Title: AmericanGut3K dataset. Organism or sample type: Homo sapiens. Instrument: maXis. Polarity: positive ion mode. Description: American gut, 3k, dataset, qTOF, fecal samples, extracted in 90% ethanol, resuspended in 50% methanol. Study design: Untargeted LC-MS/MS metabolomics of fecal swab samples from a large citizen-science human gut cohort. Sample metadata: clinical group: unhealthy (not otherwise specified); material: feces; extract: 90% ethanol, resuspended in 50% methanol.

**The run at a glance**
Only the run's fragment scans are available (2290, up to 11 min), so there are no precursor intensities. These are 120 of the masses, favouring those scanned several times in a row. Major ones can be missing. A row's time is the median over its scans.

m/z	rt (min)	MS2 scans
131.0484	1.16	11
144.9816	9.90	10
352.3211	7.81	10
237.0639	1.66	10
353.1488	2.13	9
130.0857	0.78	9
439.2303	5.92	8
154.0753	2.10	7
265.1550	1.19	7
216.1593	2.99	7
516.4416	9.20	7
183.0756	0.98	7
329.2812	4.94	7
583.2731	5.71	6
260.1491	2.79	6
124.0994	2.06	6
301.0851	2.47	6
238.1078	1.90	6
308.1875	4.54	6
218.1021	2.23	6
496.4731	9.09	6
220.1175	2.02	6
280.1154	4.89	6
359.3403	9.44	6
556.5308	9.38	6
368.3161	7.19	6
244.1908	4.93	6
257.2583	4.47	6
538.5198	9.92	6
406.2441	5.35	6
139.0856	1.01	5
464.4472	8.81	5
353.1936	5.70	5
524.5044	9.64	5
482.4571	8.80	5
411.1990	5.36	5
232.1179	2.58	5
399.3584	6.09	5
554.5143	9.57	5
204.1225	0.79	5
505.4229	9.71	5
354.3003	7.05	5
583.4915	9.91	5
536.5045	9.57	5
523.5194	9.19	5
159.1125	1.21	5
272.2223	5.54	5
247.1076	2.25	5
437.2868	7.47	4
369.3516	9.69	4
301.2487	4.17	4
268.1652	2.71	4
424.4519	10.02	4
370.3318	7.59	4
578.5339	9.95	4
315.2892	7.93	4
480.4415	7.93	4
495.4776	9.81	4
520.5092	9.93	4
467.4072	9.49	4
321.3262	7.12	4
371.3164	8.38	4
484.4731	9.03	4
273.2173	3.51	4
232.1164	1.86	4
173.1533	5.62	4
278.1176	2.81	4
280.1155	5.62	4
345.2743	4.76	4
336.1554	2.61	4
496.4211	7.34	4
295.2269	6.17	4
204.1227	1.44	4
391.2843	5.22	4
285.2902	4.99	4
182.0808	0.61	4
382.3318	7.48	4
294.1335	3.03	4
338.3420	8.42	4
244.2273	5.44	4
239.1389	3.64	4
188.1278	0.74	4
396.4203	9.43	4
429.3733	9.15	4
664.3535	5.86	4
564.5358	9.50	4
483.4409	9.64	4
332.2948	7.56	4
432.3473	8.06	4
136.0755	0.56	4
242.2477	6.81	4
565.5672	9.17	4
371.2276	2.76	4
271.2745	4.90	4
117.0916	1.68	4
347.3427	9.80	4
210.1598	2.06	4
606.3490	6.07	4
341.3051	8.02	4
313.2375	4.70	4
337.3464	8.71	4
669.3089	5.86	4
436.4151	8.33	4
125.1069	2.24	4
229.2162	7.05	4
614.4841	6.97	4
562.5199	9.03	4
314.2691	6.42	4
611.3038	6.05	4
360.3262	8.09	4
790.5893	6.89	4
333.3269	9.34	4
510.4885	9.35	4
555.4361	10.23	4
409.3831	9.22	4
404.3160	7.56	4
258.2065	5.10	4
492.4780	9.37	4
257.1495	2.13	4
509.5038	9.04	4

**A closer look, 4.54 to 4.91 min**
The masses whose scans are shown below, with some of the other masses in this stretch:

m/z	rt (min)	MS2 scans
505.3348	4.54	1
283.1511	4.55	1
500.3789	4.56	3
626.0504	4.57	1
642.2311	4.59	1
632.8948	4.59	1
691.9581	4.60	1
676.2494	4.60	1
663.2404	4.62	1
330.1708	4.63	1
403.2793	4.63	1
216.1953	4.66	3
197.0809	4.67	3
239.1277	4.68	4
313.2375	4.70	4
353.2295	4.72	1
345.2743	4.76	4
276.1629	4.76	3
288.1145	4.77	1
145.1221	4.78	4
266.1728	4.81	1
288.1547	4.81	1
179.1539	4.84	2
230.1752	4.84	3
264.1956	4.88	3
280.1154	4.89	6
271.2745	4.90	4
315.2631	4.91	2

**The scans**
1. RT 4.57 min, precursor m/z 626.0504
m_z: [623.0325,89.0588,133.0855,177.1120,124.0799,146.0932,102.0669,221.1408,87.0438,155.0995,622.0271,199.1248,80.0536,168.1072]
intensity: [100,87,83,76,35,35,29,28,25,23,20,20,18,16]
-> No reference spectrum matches. No confident formula. Low-mass fragments fit 133.0855 C6H13O3+, 89.0588 C4H9O2+, 87.0438 C4H7O2+.

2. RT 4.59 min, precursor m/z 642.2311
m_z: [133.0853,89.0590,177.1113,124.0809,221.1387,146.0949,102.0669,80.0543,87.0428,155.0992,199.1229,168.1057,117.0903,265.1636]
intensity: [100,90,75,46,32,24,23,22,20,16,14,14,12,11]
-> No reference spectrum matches. No confident formula. Low-mass fragments fit 133.0853 C6H13O3+, 117.0903 C6H13O2+, 89.0590 C4H9O2+.

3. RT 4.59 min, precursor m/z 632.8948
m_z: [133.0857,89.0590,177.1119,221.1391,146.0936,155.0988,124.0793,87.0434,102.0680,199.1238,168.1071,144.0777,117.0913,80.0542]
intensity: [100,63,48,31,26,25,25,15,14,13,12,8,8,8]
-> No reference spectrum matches. No confident formula. Low-mass fragments fit 133.0857 C6H13O3+, 117.0913 C6H13O2+, 89.0590 C4H9O2+, 87.0434 C4H7O2+.

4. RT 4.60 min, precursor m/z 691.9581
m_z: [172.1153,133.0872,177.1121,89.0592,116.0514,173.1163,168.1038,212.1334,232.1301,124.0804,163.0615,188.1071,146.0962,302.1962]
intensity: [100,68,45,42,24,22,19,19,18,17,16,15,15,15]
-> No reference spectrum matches. No confident formula. Low-mass fragments fit 146.0962 C10H12N+, 89.0592 C4H9O2+.

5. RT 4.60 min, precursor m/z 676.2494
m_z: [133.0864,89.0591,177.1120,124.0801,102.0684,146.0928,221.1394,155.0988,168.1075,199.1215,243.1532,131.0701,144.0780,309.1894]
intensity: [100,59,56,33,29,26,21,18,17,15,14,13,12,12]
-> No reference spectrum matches. No confident formula. Low-mass fragments fit 131.0701 C6H11O3+, 89.0591 C4H9O2+.

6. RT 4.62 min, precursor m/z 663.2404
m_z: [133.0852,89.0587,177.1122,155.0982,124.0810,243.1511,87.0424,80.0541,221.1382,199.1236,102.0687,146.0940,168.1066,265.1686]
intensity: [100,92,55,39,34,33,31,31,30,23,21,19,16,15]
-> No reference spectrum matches. No confident formula. Low-mass fragments fit 133.0852 C6H13O3+.

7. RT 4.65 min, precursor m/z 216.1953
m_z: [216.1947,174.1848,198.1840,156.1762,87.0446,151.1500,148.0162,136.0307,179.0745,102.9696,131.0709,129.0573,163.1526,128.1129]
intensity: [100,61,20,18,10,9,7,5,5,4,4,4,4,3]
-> C12H26NO2+; most likely C12H25NO2 as [M+H]+. No structure assigned. This scan alone may not settle the call. (p = 0.91).
Candidates for C12H25NO2 [M+H]+, with the chance of each:
- CC(=O)NCCCCCCCCCCO (in silico) 13%
- CCCCCCCCN(CCO)C(C)=O (in silico) 4%
- not listed 83%
Peak assignments:
- 87.0446 = C4H7O2+
- 174.1848 = C10H24NO+ loss of C2H2O
- 198.1840 = C12H24NO+ loss of H2O
- 216.1947 = C12H26NO2+ precursor

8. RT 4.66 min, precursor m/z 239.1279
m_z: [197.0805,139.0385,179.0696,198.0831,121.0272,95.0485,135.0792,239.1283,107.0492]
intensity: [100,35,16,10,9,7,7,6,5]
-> C13H19O4+; most likely C13H18O4 as [M+H]+. No structure assigned. (p = 0.99). Likely class: Benzene and substituted derivatives.
Candidates for C13H18O4 [M+H]+, with the chance of each:
- propan-2-yl 4-(3-hydroxypropoxy)benzoate, CC(C)OC(=O)c1ccc(OCCCO)cc1 17%
- not listed 83%
Peak assignments:
- 95.0485 = C6H7O+
- 107.0492 = C7H7O+
- 121.0272 = C7H5O2+
- 135.0792 = C9H11O+
- 139.0385 = C7H7O3+
- 179.0696 = C10H11O3+ loss of C3H8O
- 197.0805 = C10H13O4+ loss of C3H6
- 239.1283 = C13H19O4+ precursor

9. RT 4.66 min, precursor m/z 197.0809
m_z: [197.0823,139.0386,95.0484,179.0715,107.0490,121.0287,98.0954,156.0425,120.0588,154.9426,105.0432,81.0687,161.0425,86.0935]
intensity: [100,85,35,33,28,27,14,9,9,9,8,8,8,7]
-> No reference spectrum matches. No confident formula. Low-mass fragments fit 139.0386 C7H7O3+, 107.0490 C7H7O+.

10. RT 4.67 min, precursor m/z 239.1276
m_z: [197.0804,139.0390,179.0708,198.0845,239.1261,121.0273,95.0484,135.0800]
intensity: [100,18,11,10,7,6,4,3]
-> C13H19O4+; most likely C13H18O4 as [M+H]+. No structure assigned. (p = 0.99). Likely class: Benzene and substituted derivatives.
Candidates for C13H18O4 [M+H]+, with the chance of each:
- propan-2-yl 4-(3-hydroxypropoxy)benzoate, CC(C)OC(=O)c1ccc(OCCCO)cc1 17%
- not listed 83%
Peak assignments:
- 121.0273 = C7H5O2+
- 139.0390 = C7H7O3+
- 197.0804 = C10H13O4+ loss of C3H6
- 239.1261 = C13H19O4+ precursor

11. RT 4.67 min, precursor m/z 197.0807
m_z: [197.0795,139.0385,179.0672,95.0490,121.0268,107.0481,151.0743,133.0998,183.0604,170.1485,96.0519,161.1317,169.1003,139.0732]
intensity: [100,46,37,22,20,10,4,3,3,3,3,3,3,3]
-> The ion is C10H13O4+. Possibly formed in the source. (p = 0.98).
Peak assignments:
- 95.0490 = C6H7O+
- 107.0481 = C7H7O+ loss of C3H6O3
- 139.0385 = C7H7O3+ loss of C3H6O
- 151.0743 = C9H11O2+ loss of CH2O2
- 197.0795 = C10H13O4+ precursor

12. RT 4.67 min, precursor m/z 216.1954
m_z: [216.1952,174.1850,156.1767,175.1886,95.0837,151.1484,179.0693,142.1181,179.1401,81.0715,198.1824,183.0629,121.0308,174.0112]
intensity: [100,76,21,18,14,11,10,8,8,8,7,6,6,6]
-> C12H26NO2+; most likely C12H25NO2 as [M+H]+. No structure assigned. (p = 0.79). Likely class: Carboxylic acids and derivatives.
Candidates for C12H25NO2 [M+H]+, with the chance of each:
- CC(=O)NCCCCCCCCCCO (in silico) 11%
- not listed 89%
Peak assignments:
- 151.1484 = C11H19+
- 174.1850 = C10H24NO+ loss of C2H2O
- 216.1952 = C12H26NO2+ precursor

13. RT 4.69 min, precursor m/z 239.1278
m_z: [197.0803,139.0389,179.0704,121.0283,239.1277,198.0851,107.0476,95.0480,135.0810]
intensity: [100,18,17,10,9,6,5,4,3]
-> C13H19O4+; most likely C13H18O4 as [M+H]+. No structure assigned. (p = 0.99). Likely class: Benzene and substituted derivatives.
Candidates for C13H18O4 [M+H]+, with the chance of each:
- propan-2-yl 4-(3-hydroxypropoxy)benzoate, CC(C)OC(=O)c1ccc(OCCCO)cc1 17%
- not listed 83%
Peak assignments:
- 95.0480 = C6H7O+
- 121.0283 = C7H5O2+
- 139.0389 = C7H7O3+
- 179.0704 = C10H11O3+ loss of C3H8O
- 197.0803 = C10H13O4+ loss of C3H6
- 239.1277 = C13H19O4+ precursor

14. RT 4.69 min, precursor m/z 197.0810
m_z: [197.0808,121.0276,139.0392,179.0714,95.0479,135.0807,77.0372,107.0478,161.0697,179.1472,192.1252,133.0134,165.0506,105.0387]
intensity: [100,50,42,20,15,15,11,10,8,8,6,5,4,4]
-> The ion is C10H13O4+. Possibly formed in the source. (p = 0.98).
Peak assignments:
- 95.0479 = C6H7O+
- 121.0276 = C7H5O2+ loss of C3H8O2
- 135.0807 = C9H11O+ loss of CH2O3
- 139.0392 = C7H7O3+ loss of C3H6O
- 197.0808 = C10H13O4+ precursor

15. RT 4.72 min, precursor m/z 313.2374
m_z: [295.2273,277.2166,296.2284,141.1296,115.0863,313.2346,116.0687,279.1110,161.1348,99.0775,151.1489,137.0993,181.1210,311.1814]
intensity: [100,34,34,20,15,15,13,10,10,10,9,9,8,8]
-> C18H33O4+; most likely C18H32O4 as [M+H]+. No structure assigned.

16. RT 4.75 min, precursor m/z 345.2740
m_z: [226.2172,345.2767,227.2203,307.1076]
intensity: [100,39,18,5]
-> Tentative composition C18H37N2O4+. This scan alone may not settle the call.

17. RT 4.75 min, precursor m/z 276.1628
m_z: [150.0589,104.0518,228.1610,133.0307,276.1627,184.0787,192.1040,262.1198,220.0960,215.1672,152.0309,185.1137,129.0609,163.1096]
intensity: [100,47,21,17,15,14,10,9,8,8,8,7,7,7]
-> The ion is C13H26NO3S+. This scan alone may not settle the call.

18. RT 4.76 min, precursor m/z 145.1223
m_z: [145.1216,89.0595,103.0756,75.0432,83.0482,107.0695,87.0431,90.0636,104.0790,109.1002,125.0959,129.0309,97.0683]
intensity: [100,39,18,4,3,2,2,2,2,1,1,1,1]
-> C8H17O2+; most likely C8H16O2 as [M+H]+. No structure assigned. (p = 0.97). Likely class: Fatty Acyls.
Candidates for C8H16O2 [M+H]+, with the chance of each:
- octanoate, CCCCCCCC(=O)O 23%
- 6-Methylheptanoic acid, CC(C)CCCCC(=O)O 5%
- Methyl heptanoate, CCCCCCC(=O)OC 4%
- not listed 68%
Peak assignments:
- 75.0432 = C3H7O2+ loss of C5H10
- 83.0482 = C5H7O+
- 87.0431 = C4H7O2+ loss of C4H10
- 103.0756 = C5H11O2+ loss of C3H6
- 145.1216 = C8H17O2+ precursor

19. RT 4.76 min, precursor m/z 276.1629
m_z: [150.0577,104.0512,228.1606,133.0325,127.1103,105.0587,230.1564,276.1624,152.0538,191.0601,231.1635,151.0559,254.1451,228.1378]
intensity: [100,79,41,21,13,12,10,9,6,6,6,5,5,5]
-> The ion is C13H26NO3S+. This scan alone may not settle the call.

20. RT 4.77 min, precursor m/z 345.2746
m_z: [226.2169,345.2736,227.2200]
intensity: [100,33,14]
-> Tentative composition C18H37N2O4+. This scan alone may not settle the call.

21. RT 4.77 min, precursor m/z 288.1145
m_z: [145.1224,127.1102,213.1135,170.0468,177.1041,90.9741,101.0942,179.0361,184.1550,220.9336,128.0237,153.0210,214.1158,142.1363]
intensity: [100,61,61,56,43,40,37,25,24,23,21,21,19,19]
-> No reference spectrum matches. No confident formula.

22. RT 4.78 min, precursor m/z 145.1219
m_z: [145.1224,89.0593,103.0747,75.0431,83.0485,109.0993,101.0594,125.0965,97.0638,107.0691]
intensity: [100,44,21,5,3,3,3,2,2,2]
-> C8H17O2+; most likely C8H16O2 as [M+H]+. No structure assigned. (p = 0.97). Likely class: Fatty Acyls.
Candidates for C8H16O2 [M+H]+, with the chance of each:
- octanoate, CCCCCCCC(=O)O 23%
- 6-Methylheptanoic acid, CC(C)CCCCC(=O)O 5%
- Methyl heptanoate, CCCCCCC(=O)OC 4%
- not listed 68%
Peak assignments:
- 75.0431 = C3H7O2+ loss of C5H10
- 83.0485 = C5H7O+
- 97.0638 = C6H9O+
- 101.0594 = C5H9O2+ loss of C3H8
- 103.0747 = C5H11O2+ loss of C3H6
- 145.1224 = C8H17O2+ precursor

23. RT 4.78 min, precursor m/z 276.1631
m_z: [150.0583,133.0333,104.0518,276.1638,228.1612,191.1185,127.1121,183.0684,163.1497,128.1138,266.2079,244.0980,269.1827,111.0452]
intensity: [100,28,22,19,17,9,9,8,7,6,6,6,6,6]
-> [M+H]+ of C13H25NO3S, probably Met-C8:0, CCCCCCCC(=O)NC(CCSC)C(=O)O. (p = 0.82). Likely class: Carboxylic acids and derivatives.
Candidates for C13H25NO3S [M+H]+, with the chance of each:
- Met-C8:0, CCCCCCCC(=O)NC(CCSC)C(=O)O 82%
- not listed 18%
Peak assignments:
- 104.0518 = C4H10NS+
- 127.1121 = C8H15O+
- 150.0583 = C5H12NO2S+
- 276.1638 = C13H26NO3S+ precursor

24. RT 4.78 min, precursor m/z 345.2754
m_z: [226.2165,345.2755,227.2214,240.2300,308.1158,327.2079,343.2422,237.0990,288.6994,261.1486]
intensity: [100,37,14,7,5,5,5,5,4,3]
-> Tentatively CCCCCCCCCCCC(=O)NCCN(CCO)CC(=O)O or a related isomer (C18H36N2O4, [M+H]+). This scan alone may not settle the call. (p = 0.60).
Peak assignments:
- 226.2165 = C14H28NO+
- 345.2755 = C18H37N2O4+ precursor

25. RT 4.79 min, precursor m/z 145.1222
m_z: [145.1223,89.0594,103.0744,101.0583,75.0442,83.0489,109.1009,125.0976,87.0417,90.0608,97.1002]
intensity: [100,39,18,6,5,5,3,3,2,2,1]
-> C8H17O2+; most likely C8H16O2 as [M+H]+. No structure assigned. (p = 0.97). Likely class: Fatty Acyls.
Candidates for C8H16O2 [M+H]+, with the chance of each:
- octanoate, CCCCCCCC(=O)O 23%
- 6-Methylheptanoic acid, CC(C)CCCCC(=O)O 5%
- Methyl heptanoate, CCCCCCC(=O)OC 4%
- not listed 68%
Peak assignments:
- 75.0442 = C3H7O2+ loss of C5H10
- 83.0489 = C5H7O+
- 103.0744 = C5H11O2+ loss of C3H6
- 109.1009 = C8H13+ loss of 2 H2O
- 145.1223 = C8H17O2+ precursor

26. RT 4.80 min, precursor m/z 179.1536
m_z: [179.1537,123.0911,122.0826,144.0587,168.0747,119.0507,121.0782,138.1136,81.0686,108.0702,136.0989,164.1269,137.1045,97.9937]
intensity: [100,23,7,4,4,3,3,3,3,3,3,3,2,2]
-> Tentative composition C11H19N2+. This spectrum alone may not be enough to confirm it. (p = 0.75).
Candidates for C11H18N2 [M+H]+, with the chance of each:
- Cc1cnc(C)c(CCC(C)C)n1 30%
- 3,5-dimethyl-2-(3-methylbutyl)pyrazine, Cc1cnc(CCC(C)C)c(C)n1 8%
- 5-Isopentyl-2,3-dimethylpyrazine, Cc1ncc(CCC(C)C)nc1C 3%
- not listed 59%
Peak assignments:
- 81.0686 = C6H9+ loss of C5H10N2
- 122.0826 = C7H10N2+•
- 123.0911 = C7H11N2+ loss of C4H8
- 136.0989 = C8H12N2+•
- 179.1537 = C11H19N2+ precursor

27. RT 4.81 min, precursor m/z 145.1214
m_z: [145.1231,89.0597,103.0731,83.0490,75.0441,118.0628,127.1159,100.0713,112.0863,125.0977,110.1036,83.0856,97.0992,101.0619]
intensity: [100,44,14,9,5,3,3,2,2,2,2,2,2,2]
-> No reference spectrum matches. No confident formula. Neutral losses: C3H6 to 103.0731, C4H8 to 89.0597. Low-mass fragments fit 89.0597 C4H9O2+, 75.0441 C3H7O2+.

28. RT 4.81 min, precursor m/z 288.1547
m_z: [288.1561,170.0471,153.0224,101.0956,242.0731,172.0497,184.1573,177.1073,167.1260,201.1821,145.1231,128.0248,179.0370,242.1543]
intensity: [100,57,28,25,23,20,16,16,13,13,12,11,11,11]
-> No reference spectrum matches. No confident formula. Low-mass fragments fit 101.0956 C6H13O+.

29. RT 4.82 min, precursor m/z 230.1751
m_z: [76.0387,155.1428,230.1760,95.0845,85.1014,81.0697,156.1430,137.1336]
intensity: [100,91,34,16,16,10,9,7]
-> Formula C12H23NO3, ion [M+H]+. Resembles Gly-C10:0 (CCCCCCCCCC(=O)NCC(=O)O) but not peak for peak; possibly an isomer. (Carboxylic acids and derivatives).
Peak assignments:
- 76.0387 = C2H6NO2+
- 81.0697 = C6H9+
- 85.1014 = C6H13+
- 95.0845 = C7H11+
- 155.1428 = C10H19O+ loss of C2H5NO2
- 230.1760 = C12H24NO3+ precursor

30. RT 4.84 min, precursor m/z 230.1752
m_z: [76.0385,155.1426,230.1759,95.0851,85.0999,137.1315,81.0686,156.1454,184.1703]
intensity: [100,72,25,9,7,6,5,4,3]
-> [M+H]+ of C12H23NO3. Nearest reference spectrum Gly-C10:0, CCCCCCCCCC(=O)NCC(=O)O; the fit is partial, so an isomer is as likely. Compound class: Organic acids and derivatives / Carboxylic acids and derivatives.
Peak assignments:
- 76.0385 = C2H6NO2+
- 85.0999 = C6H13+
- 95.0851 = C7H11+
- 137.1315 = C10H17+ loss of C2H7NO3
- 155.1426 = C10H19O+ loss of C2H5NO2
- 230.1759 = C12H24NO3+ precursor

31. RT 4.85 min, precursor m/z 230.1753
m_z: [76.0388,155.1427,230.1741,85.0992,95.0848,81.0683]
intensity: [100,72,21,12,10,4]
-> C12H23NO3, [M+H]+: Gly-C10:0 or an isomer (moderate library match). CCCCCCCCCC(=O)NCC(=O)O.
Peak assignments:
- 76.0388 = C2H6NO2+
- 95.0848 = C7H11+
- 155.1427 = C10H19O+ loss of C2H5NO2
- 230.1741 = C12H24NO3+ precursor

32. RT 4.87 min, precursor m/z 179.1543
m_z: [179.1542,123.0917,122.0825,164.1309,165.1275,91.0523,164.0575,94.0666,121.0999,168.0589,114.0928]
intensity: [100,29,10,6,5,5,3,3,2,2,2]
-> Tentative composition C11H19N2+. This spectrum alone may not be enough to confirm it. (p = 0.84).
Candidates for C11H18N2 [M+H]+, with the chance of each:
- Cc1cnc(C)c(CCC(C)C)n1 7%
- 2,5-Dimethyl-3-(2-methylbutyl)pyrazine, CCC(C)Cc1nc(C)cnc1C 3%
- not listed 90%
Peak assignments:
- 121.0999 = C9H13+ loss of C2H6N2
- 122.0825 = C7H10N2+•
- 123.0917 = C7H11N2+ loss of C4H8
- 164.1309 = C10H16N2+•
- 179.1542 = C11H19N2+ precursor

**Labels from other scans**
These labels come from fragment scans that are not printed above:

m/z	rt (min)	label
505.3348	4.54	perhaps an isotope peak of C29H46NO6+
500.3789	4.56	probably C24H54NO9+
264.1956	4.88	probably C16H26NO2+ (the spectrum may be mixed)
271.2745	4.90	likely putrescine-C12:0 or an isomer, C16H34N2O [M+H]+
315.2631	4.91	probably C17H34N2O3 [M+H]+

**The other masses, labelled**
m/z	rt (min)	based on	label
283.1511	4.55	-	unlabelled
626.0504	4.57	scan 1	unlabelled
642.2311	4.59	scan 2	unlabelled
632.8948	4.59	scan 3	unlabelled
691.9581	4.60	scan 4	unlabelled
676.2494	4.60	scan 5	unlabelled
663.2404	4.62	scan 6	unlabelled
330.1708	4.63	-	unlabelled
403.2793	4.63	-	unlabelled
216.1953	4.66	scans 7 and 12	probably C12H25NO2 [M+H]+
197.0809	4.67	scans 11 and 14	probably C10H13O4+
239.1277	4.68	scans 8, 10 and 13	probably C13H18O4 [M+H]+
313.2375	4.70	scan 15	probably C18H32O4 [M+H]+
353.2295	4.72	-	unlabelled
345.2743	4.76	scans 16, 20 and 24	tentatively CCCCCCCCCCCC(=O)NCCN(CCO)CC(=O)O or an isomer, C18H36N2O4 [M+H]+, usually a lab contaminant
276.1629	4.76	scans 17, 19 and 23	likely Met-C8:0, C13H25NO3S [M+H]+
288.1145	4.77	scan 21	unlabelled
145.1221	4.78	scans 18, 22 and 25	probably C8H16O2 [M+H]+
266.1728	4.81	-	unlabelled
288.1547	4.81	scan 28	unlabelled
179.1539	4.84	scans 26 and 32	tentatively C11H19N2+
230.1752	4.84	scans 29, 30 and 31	tentatively Gly-C10:0 or an isomer, C12H23NO3 [M+H]+
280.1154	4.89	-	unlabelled